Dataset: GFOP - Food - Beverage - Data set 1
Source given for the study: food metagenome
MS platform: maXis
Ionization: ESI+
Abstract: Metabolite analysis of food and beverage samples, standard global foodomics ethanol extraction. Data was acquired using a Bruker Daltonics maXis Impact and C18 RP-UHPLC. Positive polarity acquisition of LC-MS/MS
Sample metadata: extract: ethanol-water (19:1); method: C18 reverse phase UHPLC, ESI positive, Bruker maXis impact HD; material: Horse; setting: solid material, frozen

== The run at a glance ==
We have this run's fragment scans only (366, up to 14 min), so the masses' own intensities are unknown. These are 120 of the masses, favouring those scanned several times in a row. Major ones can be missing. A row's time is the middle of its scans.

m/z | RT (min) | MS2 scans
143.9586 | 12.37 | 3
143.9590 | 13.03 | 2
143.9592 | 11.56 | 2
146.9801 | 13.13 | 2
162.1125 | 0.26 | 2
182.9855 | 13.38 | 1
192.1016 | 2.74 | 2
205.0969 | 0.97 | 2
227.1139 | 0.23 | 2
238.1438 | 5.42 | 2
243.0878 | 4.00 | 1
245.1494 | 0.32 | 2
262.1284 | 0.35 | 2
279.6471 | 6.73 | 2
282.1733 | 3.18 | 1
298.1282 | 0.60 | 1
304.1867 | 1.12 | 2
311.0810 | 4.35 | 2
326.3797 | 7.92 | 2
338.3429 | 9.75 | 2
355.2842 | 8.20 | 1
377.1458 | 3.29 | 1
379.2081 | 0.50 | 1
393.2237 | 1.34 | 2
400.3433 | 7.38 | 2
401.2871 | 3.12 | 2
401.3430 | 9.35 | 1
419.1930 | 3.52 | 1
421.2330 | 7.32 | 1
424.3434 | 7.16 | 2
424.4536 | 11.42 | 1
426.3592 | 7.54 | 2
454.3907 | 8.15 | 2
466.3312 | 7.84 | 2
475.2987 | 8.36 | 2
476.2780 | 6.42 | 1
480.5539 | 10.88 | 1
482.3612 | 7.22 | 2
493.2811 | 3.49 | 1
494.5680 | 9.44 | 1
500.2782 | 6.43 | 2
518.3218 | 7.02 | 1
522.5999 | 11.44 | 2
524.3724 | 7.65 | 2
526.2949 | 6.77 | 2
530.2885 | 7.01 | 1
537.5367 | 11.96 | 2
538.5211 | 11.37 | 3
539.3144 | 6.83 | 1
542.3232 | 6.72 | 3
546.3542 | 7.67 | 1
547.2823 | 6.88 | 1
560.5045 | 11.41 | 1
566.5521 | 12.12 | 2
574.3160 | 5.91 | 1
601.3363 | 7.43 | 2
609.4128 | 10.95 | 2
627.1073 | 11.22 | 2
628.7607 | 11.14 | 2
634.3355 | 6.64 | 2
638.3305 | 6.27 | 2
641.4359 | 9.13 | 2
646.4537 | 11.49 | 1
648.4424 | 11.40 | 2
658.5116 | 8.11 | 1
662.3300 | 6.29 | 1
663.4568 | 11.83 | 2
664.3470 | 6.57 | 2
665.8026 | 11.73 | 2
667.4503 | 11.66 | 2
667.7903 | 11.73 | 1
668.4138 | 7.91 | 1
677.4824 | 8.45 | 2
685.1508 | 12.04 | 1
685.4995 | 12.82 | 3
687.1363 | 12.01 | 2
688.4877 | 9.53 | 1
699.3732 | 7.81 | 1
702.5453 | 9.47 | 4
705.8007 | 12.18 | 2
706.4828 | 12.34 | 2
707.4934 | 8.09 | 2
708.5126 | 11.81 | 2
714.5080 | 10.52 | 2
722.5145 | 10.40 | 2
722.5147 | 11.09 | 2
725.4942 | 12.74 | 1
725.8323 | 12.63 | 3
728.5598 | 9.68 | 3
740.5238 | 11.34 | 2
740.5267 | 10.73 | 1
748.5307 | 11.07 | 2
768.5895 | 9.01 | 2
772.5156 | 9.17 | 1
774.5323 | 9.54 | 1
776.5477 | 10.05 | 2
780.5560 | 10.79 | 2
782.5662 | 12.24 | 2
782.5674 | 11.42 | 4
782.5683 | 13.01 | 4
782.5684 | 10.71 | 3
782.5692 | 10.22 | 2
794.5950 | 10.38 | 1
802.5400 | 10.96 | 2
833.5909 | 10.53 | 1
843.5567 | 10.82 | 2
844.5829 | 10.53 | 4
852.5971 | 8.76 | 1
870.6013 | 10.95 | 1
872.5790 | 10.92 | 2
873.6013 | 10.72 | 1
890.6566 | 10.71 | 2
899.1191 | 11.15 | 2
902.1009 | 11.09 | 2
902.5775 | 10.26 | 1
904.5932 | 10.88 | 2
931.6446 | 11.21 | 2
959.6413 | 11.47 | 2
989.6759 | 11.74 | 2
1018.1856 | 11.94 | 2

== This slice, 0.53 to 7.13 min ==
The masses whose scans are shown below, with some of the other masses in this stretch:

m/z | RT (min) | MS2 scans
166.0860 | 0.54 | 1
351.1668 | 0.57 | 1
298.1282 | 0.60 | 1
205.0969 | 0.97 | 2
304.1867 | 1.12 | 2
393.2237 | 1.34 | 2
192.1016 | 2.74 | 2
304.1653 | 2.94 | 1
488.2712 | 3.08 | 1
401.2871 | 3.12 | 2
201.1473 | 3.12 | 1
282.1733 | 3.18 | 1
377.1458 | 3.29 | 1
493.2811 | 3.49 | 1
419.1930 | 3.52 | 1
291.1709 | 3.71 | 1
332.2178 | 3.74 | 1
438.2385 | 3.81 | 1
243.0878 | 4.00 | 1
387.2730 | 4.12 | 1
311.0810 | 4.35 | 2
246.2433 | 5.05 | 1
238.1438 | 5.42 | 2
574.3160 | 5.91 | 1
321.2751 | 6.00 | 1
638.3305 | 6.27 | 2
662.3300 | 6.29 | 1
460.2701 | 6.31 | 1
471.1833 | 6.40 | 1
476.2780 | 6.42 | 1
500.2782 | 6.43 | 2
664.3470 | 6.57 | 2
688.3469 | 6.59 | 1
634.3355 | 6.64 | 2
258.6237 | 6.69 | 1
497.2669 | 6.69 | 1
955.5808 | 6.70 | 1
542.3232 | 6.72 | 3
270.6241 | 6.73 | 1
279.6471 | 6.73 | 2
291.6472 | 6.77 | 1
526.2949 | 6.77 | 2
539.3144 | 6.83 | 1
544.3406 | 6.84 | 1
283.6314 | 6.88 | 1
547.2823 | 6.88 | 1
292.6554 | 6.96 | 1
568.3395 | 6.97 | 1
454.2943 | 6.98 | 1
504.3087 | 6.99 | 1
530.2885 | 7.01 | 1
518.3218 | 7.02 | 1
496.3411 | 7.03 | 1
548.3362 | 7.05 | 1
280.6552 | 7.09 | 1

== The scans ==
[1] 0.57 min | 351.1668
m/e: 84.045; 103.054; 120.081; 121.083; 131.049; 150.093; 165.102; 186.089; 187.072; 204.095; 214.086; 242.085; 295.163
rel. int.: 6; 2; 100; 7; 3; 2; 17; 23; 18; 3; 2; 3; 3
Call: [M+H]+ of C16H22N4O5; probably Phe-Gln-Gly, NC(=O)CCC(NC(=O)C(N)Cc1ccccc1)C(=O)NCC(=O)O or a near isomer.
Peaks:
m/z 84.045 C4H6NO+
m/z 120.081 C8H10N+
m/z 165.102 C9H13N2O+
m/z 187.072 C7H11N2O4+

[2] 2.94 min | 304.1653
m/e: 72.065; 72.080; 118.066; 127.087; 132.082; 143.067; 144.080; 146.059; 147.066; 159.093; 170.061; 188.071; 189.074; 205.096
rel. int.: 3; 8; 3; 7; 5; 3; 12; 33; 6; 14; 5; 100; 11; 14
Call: Tentatively Val-trp, CC(C)C(N)C(=O)NC(Cc1c[nH]c2ccccc12)C(=O)O or a related isomer (C16H21N3O3, [M+H]+). Likely class: Carboxylic acids and derivatives.
Peaks:
m/z 72.080 C4H10N+
m/z 127.087 C6H11N2O+
m/z 132.082 C9H10N+
m/z 144.080 C10H10N+
m/z 146.059 C9H8NO+
m/z 159.093 C10H11N2+
m/z 170.061 C11H8NO+
m/z 188.071 C11H10NO2+
m/z 205.096 C11H13N2O2+ (C5H9NO lost)

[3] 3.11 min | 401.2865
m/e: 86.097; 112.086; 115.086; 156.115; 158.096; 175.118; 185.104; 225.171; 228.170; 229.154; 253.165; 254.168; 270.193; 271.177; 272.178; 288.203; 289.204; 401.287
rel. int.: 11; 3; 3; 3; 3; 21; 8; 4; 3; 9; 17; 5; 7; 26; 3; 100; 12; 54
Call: [M+H]+ of C18H36N6O4; probably leucylisoleucylarginine, CCC(C)C(NC(=O)C(N)CC(C)C)C(=O)NC(CCCN=C(N)N)C(=O)O or a near isomer.
Peaks:
m/z 86.097 C5H12N+
m/z 175.118 C6H15N4O2+
m/z 185.104 C7H13N4O2+
m/z 225.171 C11H21N4O+
m/z 229.154 C11H21N2O3+
m/z 253.165 C12H21N4O2+
m/z 270.193 C12H24N5O2+
m/z 271.177 C12H23N4O3+
m/z 288.203 C12H26N5O3+
m/z 401.287 C18H37N6O4+ precursor

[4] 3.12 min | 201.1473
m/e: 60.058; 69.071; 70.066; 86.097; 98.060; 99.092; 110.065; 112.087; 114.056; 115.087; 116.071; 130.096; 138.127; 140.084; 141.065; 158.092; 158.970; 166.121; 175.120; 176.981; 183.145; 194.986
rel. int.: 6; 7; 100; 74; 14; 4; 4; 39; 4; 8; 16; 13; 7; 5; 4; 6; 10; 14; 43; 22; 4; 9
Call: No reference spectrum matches. No confident formula.

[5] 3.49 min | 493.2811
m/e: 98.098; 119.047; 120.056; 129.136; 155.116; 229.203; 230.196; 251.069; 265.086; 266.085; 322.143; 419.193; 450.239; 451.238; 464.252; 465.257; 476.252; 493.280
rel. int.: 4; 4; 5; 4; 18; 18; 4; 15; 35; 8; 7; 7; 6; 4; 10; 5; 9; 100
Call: Tentatively O=C1C2c3cc(ccc3OC2c2ccc(O)cc2)C2CC(O)=NCCCN1CCCCNCCCN2 or a related isomer (C28H36N4O4, [M+H]+).
Ranked candidates for C28H36N4O4 [M+H]+:
O=C1C2c3cc(ccc3OC2c2ccc(O)cc2)C2CC(O)=NCCCN1CCCCNCCCN2: 0.35
O=C1CC2NCCCNCCCCN(CCCN1)C(=O)C=Cc1ccc(O)c(c1)Oc1ccc2cc1: 0.12
O=C1CC2NCCCNCCCCN(CCCN1)C(=O)C1c3c(cccc32)OC1c1ccc(O)cc1: 0.11
O=C1CC2NCCCCNCCCN(CCCN1)C(=O)C1c3cc2ccc3OC1c1ccc(O)cc1: 0.06
not listed: 0.36
Peaks:
m/z 120.056 C6H6N3+
m/z 229.203 C11H25N4O+
m/z 265.086 C17H13O3+
m/z 322.143 C20H20NO3+
m/z 450.239 C26H32N3O4+ (C2H5N lost)
m/z 451.238 C25H31N4O4+ (C3H6 lost)
m/z 464.252 C27H34N3O4+ (CH3N lost)
m/z 476.252 C28H34N3O4+ (NH3 lost)
m/z 493.280 C28H37N4O4+ precursor

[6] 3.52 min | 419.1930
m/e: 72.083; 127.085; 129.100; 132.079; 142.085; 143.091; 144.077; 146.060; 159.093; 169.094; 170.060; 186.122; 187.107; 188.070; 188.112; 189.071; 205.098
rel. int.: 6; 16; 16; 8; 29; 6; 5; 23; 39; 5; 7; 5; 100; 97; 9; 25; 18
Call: [M+H]+ of C20H26N4O6; probably CC(C)C(NC(=O)C(N)CC(=O)O)C(=O)NC(Cc1c[nH]c2ccccc12)C(=O)O or a near isomer.
Peaks:
m/z 144.077 C5H10N3O2+
m/z 146.060 C9H8NO+
m/z 159.093 C10H11N2+
m/z 170.060 C11H8NO+
m/z 187.107 C8H15N2O3+
m/z 205.098 C11H13N2O2+

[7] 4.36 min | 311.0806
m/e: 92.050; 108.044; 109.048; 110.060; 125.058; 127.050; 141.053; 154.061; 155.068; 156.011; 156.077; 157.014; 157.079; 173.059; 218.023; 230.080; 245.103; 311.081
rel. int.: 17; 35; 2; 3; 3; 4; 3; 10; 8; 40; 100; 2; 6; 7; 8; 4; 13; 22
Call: [M+H]+ of C12H14N4O4S, probably Sulfadimethoxine, COc1cc(NS(=O)(=O)c2ccc(N)cc2)nc(OC)n1.
Ranked candidates for C12H14N4O4S [M+H]+:
Sulfadimethoxine, COc1cc(NS(=O)(=O)c2ccc(N)cc2)nc(OC)n1: 0.79
sulphamoprine, COc1cc(OC)nc(NS(=O)(=O)c2ccc(N)cc2)n1: 0.09
Sulfadoxine, COc1ncnc(NS(=O)(=O)c2ccc(N)cc2)c1OC: 0.05
not listed: 0.07
Peaks:
m/z 92.050 C6H6N+
m/z 108.044 C6H6NO+
m/z 154.061 C6H8N3O2+
m/z 156.011 C6H6NO2S+
m/z 156.077 C6H10N3O2+
m/z 218.023 C6H8N3O4S+ (C6H7N lost)
m/z 245.103 C12H13N4O2+ (H2O2S lost)
m/z 311.081 C12H15N4O4S+ precursor

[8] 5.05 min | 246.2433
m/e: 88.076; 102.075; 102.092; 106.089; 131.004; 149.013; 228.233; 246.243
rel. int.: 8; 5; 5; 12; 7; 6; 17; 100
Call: The ion is C14H32NO2+. A better scan would help confirm this.
Peaks:
m/z 88.076 C4H10NO+
m/z 102.092 C5H12NO+
m/z 228.233 C14H30NO+ (H2O lost)
m/z 246.243 C14H32NO2+ precursor

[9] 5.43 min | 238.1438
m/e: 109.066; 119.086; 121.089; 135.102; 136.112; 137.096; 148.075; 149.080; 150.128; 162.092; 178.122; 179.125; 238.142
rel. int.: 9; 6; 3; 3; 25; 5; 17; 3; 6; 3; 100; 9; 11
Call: Likely formula C13H19NO3 ([M+H]+, ion C13H20NO3+).
Peaks:
m/z 109.066 C7H9O+
m/z 119.086 C9H11+
m/z 136.112 C9H14N+
m/z 137.096 C9H13O+
m/z 148.075 C9H10NO+ (C4H10O2 lost)
m/z 150.128 C10H16N+ (C3H4O3 lost)
m/z 178.122 C11H16NO+ (C2H4O2 lost)
m/z 238.142 C13H20NO3+ precursor

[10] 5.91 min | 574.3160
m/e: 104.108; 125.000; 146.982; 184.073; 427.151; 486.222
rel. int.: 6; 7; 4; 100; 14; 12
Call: Likely formula C28H48NO9P ([M+H]+, ion C28H49NO9P+).
Peaks:
m/z 104.108 C5H14NO+
m/z 125.000 C2H6O4P+
m/z 486.222 C23H37NO8P+ (C5H12O lost)

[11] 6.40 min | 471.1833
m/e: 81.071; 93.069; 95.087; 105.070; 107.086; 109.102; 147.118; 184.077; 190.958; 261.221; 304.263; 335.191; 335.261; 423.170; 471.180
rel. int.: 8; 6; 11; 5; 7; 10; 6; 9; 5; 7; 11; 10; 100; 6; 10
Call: Best ion formula, uncertain: C20H32NaO11+. The call may need more than this one scan. Much of the strong signal is not assigned to this ion.

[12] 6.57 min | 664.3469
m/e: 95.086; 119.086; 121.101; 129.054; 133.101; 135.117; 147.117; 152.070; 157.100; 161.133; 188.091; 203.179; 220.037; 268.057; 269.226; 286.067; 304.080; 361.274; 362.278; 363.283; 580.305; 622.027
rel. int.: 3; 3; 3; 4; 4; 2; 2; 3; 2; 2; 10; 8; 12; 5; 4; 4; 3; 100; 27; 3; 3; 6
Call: Likely formula C31H54NO12P ([M+H]+, ion C31H55NO12P+).
Ranked candidates for C31H54NO12P [M+H]+:
CCCCCC=CCC=CCC=CCC=CCCCC(=O)OC(CO)COP(=O)(O)OCCNCC1(O)OCC(O)C(O)C1O (in silico): 0.15
CCCCCC=CCC=CCC=CCC=CCCCC(=O)OCC(O)COP(=O)(O)OCCNCC1(O)OCC(O)C(O)C1O (in silico): 0.06
not listed: 0.79
Peaks:
m/z 133.101 C10H13+
m/z 188.091 C8H14NO4+
m/z 203.179 C15H23+
m/z 220.037 C7H11NO5P+
m/z 268.057 C8H15NO7P+
m/z 269.226 C20H29+
m/z 361.274 C23H37O3+

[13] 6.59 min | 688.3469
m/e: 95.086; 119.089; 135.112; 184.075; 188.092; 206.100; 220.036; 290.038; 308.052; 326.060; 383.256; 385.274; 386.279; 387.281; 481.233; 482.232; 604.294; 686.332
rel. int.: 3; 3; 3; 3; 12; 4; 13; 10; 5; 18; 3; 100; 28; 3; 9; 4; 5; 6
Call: Likely formula C33H54NO12P ([M+H]+, ion C33H55NO12P+). A better scan would help confirm this.
Ranked candidates for C33H54NO12P [M+H]+:
CCC=CCC=CCC=CCC=CCC=CCC=CCCC(=O)OC(CO)COP(=O)(O)OCCNCC1(O)OCC(O)C(O)C1O: 0.27
CCC=CCC=CCC=CCC=CCC=CCC=CCCC(=O)OCC(O)COP(=O)(O)OCCNCC1(O)OCC(O)C(O)C1O: 0.24
not listed: 0.49
Peaks:
m/z 188.092 C8H14NO4+
m/z 220.036 C7H11NO5P+
m/z 482.232 C24H37NO7P+
m/z 604.294 C28H47NO11P+ (C5H8O lost)

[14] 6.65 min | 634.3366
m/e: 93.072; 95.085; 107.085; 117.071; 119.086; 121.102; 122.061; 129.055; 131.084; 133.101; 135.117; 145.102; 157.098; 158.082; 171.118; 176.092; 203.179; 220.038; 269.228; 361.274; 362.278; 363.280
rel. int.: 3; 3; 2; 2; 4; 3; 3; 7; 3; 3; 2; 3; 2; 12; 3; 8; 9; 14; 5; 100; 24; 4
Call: Best ion formula, uncertain: C30H53NO11P+.
Peaks:
m/z 129.055 C6H9O3+
m/z 158.082 C7H12NO3+
m/z 176.092 C7H14NO4+
m/z 203.179 C15H23+
m/z 269.228 C20H29+
m/z 361.274 C23H37O3+

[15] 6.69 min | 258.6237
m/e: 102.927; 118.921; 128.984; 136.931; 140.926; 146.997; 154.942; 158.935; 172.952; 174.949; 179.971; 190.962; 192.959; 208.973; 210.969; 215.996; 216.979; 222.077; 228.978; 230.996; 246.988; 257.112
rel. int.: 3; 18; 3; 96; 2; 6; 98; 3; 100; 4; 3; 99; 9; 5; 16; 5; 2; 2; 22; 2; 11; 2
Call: Likely inorganic or metal-containing ion.

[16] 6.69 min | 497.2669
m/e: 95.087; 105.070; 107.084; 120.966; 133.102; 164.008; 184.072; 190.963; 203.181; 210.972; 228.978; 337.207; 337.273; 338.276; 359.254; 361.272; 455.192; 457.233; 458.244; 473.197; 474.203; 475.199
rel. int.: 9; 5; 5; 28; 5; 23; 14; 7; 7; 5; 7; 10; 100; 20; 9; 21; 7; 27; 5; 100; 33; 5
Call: Best ion formula, uncertain: C26H42O7P+. Another ion of the same compound would help confirm this.

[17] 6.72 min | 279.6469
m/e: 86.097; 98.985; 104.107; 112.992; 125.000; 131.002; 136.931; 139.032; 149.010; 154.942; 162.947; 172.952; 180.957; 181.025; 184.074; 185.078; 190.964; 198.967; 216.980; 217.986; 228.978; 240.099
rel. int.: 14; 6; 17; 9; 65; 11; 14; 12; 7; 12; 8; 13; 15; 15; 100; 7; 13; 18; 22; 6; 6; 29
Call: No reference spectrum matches. No confident formula.

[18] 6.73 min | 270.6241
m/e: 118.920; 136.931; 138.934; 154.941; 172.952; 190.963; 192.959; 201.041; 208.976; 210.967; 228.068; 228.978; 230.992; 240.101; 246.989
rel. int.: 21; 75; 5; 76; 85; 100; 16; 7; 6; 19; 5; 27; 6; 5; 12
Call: Likely inorganic or metal-containing ion.

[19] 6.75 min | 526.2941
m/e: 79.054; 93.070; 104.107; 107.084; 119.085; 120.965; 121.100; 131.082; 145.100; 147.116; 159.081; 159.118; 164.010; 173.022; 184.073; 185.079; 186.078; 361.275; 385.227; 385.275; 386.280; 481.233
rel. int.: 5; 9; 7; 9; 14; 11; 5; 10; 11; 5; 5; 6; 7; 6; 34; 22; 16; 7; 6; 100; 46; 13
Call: The ion is C27H45NO7P+. A better scan would help confirm this.
Peaks:
m/z 79.054 C6H7+
m/z 93.070 C7H9+
m/z 104.107 C5H14NO+
m/z 107.084 C8H11+
m/z 119.085 C9H11+
m/z 121.100 C9H13+
m/z 145.100 C11H13+
m/z 147.116 C11H15+
m/z 159.081 C11H11O+
m/z 159.118 C12H15+
m/z 164.010 C4H7NO4P+
m/z 186.078 C8H12NO4+
m/z 361.275 C23H37O3+
m/z 385.275 C25H37O3+
m/z 481.233 C25H38O7P+ (C2H7N lost)

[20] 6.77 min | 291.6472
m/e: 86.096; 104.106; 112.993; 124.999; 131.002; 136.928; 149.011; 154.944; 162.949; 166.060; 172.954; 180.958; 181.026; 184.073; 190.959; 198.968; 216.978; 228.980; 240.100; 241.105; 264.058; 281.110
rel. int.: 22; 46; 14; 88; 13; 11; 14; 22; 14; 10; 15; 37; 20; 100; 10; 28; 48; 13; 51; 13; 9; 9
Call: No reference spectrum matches. No confident formula. Low-mass fragments fit 86.096 C5H12N+.

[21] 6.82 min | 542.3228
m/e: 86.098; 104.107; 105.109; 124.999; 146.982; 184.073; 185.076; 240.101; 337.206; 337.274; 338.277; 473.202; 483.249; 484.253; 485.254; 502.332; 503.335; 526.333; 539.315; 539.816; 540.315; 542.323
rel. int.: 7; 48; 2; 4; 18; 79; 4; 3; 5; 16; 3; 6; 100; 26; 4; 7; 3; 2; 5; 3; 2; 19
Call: Likely formula C26H50NO7P ([M+Na]+, ion C26H50NNaO7P+). Likely class: Glycerophospholipids.
Peaks:
m/z 86.098 C5H12N+
m/z 104.107 C5H14NO+
m/z 146.982 C2H5NaO4P+
m/z 483.249 C23H41NaO7P+ (C3H9N lost)
m/z 542.323 C26H50NNaO7P+ precursor

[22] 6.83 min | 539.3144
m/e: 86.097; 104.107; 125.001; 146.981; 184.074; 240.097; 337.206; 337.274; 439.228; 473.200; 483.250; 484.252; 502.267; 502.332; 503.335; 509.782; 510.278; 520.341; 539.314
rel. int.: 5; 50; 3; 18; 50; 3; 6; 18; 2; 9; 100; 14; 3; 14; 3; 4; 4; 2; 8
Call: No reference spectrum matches. No confident formula. Losses from the precursor: C4H8 to 483.250. Low-mass fragments fit 104.107 C5H14NO+, 86.097 C5H12N+. Commonly read as 104.107 (choline), though other structures fit.

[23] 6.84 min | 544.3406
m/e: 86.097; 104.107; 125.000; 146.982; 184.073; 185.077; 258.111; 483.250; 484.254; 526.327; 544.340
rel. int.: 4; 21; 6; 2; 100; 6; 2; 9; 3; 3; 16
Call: Likely the lipid LPC 20:4 (C28H50NO7P, [M+H]+).
Peaks:
m/z 104.107 C5H14NO+
m/z 125.000 C2H6O4P+
m/z 544.340 C28H51NO7P+ precursor

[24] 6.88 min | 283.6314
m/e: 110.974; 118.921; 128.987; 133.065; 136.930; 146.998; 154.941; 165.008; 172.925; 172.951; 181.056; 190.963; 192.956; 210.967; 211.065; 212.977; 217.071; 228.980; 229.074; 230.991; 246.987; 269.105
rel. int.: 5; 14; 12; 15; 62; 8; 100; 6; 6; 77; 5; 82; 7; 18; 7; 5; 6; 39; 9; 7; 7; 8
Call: Likely inorganic or metal-containing ion.

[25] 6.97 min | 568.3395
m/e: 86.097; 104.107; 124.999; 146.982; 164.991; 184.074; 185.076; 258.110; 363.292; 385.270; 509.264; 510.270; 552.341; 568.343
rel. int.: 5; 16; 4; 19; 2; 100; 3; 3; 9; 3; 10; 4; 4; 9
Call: Likely the lipid LPC 22:6 (C30H50NO7P, [M+H]+).
Peaks:
m/z 86.097 C5H12N+
m/z 104.107 C5H14NO+
m/z 509.264 C27H42O7P+ (C3H9N lost)
m/z 568.343 C30H51NO7P+ precursor

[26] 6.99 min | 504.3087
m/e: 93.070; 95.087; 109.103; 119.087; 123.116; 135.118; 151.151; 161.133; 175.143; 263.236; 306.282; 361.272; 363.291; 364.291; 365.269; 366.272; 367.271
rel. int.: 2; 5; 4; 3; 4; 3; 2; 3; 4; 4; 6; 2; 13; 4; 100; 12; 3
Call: Best ion formula, uncertain: C25H47NO7P+.
Peaks:
m/z 95.087 C7H11+
m/z 109.103 C8H13+
m/z 123.116 C9H15+
m/z 263.236 C18H31O+
m/z 306.282 C20H36NO+
m/z 363.291 C23H39O3+
m/z 365.269 C22H37O4+

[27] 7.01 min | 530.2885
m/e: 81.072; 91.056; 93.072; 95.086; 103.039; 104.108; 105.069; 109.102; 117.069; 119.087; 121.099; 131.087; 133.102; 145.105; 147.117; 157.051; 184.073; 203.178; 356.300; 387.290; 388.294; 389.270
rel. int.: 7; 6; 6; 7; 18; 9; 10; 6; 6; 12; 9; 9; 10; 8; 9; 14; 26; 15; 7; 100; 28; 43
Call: Best ion formula, uncertain: C26H45NO8P+.
Peaks:
m/z 95.086 C7H11+
m/z 103.039 C4H7O3+
m/z 104.108 C5H14NO+
m/z 109.102 C8H13+
m/z 117.069 C9H9+
m/z 119.087 C9H11+
m/z 131.087 C10H11+
m/z 133.102 C10H13+
m/z 147.117 C11H15+
m/z 157.051 C7H9O4+
m/z 203.178 C15H23+
m/z 387.290 C25H39O3+
m/z 389.270 C24H37O4+

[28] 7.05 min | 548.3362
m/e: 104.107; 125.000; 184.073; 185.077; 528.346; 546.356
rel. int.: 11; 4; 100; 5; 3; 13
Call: Best ion formula, uncertain: C27H51NO8P+.
Peaks:
m/z 104.107 C5H14NO+

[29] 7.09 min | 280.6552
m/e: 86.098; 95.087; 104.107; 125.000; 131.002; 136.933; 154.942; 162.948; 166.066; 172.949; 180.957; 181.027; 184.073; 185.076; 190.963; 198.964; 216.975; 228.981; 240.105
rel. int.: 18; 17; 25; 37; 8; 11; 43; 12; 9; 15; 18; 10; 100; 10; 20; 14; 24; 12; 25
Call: Likely inorganic or metal-containing ion. A better scan would help confirm this.

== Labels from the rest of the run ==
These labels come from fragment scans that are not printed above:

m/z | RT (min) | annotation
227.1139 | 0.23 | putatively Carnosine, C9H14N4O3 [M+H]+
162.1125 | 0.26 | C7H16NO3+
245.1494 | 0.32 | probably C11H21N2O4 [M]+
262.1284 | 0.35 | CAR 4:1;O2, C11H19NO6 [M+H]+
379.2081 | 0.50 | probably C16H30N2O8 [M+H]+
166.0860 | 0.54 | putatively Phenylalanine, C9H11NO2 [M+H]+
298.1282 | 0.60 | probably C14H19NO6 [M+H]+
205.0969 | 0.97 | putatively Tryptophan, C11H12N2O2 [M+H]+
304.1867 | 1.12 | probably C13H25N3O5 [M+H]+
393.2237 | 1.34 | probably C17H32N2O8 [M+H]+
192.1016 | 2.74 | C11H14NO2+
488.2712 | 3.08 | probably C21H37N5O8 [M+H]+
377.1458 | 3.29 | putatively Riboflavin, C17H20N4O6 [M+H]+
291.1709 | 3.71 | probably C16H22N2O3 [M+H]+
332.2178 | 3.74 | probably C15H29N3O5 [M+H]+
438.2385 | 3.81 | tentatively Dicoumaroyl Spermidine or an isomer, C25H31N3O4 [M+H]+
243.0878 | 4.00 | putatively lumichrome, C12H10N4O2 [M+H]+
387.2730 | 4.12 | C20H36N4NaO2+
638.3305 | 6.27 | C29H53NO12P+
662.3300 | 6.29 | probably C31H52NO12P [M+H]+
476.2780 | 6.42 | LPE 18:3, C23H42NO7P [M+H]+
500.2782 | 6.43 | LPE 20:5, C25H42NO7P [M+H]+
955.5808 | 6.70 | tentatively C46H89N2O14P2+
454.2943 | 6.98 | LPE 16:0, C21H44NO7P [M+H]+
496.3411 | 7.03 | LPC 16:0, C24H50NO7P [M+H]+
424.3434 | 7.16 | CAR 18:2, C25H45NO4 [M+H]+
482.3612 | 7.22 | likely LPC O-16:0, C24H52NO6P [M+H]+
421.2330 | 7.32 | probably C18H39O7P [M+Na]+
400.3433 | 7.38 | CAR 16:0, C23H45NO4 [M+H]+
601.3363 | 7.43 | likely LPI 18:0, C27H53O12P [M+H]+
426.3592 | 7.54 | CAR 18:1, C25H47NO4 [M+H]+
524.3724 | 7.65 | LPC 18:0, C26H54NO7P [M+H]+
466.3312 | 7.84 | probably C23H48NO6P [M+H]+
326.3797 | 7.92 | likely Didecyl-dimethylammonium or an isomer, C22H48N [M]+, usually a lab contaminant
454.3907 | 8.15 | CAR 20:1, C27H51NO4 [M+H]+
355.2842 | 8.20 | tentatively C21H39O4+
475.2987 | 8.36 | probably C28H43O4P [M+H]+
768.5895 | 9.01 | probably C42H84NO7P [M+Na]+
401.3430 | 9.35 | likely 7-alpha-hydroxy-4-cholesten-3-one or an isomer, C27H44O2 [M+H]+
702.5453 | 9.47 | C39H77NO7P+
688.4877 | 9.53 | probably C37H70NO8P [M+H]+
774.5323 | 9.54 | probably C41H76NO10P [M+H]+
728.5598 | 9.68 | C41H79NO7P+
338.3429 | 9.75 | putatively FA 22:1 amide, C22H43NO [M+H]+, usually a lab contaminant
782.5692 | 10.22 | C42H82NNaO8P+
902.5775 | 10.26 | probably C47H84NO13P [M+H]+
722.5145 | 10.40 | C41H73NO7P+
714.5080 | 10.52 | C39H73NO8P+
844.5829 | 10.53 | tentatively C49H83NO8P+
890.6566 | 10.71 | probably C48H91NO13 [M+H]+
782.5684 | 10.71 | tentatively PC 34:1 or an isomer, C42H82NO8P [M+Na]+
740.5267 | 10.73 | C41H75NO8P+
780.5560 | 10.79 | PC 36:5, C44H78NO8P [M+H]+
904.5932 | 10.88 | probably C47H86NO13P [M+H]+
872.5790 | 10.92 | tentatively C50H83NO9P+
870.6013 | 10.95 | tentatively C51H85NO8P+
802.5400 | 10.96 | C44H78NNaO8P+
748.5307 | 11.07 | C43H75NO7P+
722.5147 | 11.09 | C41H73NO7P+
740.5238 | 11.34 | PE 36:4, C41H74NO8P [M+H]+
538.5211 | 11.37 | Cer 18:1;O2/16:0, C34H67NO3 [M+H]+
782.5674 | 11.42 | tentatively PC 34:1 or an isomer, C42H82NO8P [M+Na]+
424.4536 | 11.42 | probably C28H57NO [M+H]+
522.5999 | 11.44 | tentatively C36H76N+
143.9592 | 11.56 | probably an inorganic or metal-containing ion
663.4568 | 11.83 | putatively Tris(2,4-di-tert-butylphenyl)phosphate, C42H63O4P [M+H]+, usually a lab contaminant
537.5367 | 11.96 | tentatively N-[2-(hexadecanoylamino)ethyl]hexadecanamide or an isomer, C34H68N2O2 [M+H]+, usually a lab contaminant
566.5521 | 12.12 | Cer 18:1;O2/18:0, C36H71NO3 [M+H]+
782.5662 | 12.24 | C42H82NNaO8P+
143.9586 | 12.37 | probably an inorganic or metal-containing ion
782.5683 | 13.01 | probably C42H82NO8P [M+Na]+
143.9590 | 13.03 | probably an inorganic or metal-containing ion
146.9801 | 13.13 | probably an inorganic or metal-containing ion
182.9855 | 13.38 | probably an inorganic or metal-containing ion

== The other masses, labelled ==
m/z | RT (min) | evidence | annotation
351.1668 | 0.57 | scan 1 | likely Phe-Gln-Gly or an isomer, C16H22N4O5 [M+H]+
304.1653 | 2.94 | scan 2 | tentatively Val-trp or an isomer, C16H21N3O3 [M+H]+
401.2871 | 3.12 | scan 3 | likely leucylisoleucylarginine or an isomer, C18H36N6O4 [M+H]+
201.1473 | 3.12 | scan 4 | unassigned
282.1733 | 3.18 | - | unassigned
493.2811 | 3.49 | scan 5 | tentatively O=C1C2c3cc(ccc3OC2c2ccc(O)cc2)C2CC(O)=NCCCN1CCCCNCCCN2 or an isomer, C28H36N4O4 [M+H]+
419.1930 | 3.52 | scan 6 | likely CC(C)C(NC(=O)C(N)CC(=O)O)C(=O)NC(Cc1c[nH]c2ccccc12)C(=O)O or an isomer, C20H26N4O6 [M+H]+
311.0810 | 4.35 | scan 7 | likely Sulfadimethoxine, C12H14N4O4S [M+H]+, often an added standard
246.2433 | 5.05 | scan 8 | probably C14H32NO2+
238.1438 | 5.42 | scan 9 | probably C13H19NO3 [M+H]+
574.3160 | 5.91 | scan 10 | probably C28H48NO9P [M+H]+
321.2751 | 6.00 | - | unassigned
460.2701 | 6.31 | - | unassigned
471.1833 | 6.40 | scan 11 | tentatively C20H32NaO11+ (the spectrum may be mixed)
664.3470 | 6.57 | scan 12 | probably C31H54NO12P [M+H]+
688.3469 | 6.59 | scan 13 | probably C33H54NO12P [M+H]+
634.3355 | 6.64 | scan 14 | tentatively C30H53NO11P+
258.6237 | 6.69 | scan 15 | probably an inorganic or metal-containing ion
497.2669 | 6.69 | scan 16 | tentatively C26H42O7P+
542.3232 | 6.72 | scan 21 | probably C26H50NO7P [M+Na]+
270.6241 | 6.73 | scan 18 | probably an inorganic or metal-containing ion
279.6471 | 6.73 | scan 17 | unassigned
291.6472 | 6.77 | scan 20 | unassigned
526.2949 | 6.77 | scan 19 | probably C27H45NO7P+
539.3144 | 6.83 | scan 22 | unassigned
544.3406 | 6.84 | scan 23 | likely LPC 20:4, C28H50NO7P [M+H]+
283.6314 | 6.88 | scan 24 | probably an inorganic or metal-containing ion
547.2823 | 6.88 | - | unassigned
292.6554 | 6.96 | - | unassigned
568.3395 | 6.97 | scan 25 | likely LPC 22:6, C30H50NO7P [M+H]+
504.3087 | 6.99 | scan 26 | tentatively C25H47NO7P+
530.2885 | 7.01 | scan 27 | tentatively C26H45NO8P+
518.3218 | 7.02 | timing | probably [M+Na]+ of the molecule that gives 496.3411 (LPC 16:0)
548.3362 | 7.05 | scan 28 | tentatively C27H51NO8P+
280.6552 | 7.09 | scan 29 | probably an inorganic or metal-containing ion
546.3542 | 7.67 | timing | probably [M+Na]+ of the molecule that gives 524.3724 (LPC 18:0)
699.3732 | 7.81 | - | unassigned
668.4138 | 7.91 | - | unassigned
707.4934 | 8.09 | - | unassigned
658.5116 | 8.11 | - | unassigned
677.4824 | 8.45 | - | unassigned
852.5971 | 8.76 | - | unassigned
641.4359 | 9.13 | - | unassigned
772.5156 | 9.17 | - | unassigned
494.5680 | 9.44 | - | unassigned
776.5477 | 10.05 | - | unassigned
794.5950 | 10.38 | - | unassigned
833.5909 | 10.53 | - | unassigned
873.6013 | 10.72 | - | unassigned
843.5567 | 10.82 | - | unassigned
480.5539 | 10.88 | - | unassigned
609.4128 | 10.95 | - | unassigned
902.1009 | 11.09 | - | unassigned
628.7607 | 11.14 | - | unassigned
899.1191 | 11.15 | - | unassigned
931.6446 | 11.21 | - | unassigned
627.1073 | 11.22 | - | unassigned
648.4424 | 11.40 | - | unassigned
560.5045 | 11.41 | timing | probably [M+Na]+ of the molecule that gives 538.5211 (Cer 18:1;O2/16:0)
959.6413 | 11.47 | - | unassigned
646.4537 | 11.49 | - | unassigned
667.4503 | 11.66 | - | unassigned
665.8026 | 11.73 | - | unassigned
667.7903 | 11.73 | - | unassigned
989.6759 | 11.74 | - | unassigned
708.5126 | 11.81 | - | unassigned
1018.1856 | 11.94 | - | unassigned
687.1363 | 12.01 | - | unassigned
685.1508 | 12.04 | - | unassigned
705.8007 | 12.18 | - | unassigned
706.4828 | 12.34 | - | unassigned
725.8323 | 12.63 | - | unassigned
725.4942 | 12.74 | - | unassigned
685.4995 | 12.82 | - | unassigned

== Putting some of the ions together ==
- At 7.03 min, 2 masses probably come from one molecule, LPC 16:0 (C24H50NO7P): 496.3411 [M+H]+ and 518.3218 [M+Na]+.
- At 7.65 min, 2 masses probably come from one molecule, LPC 18:0 (C26H54NO7P): 524.3724 [M+H]+ and 546.3542 [M+Na]+.
- At 11.37 min, 2 masses probably come from one molecule, Cer 18:1;O2/16:0 (C34H67NO3): 538.5211 [M+H]+ and 560.5045 [M+Na]+.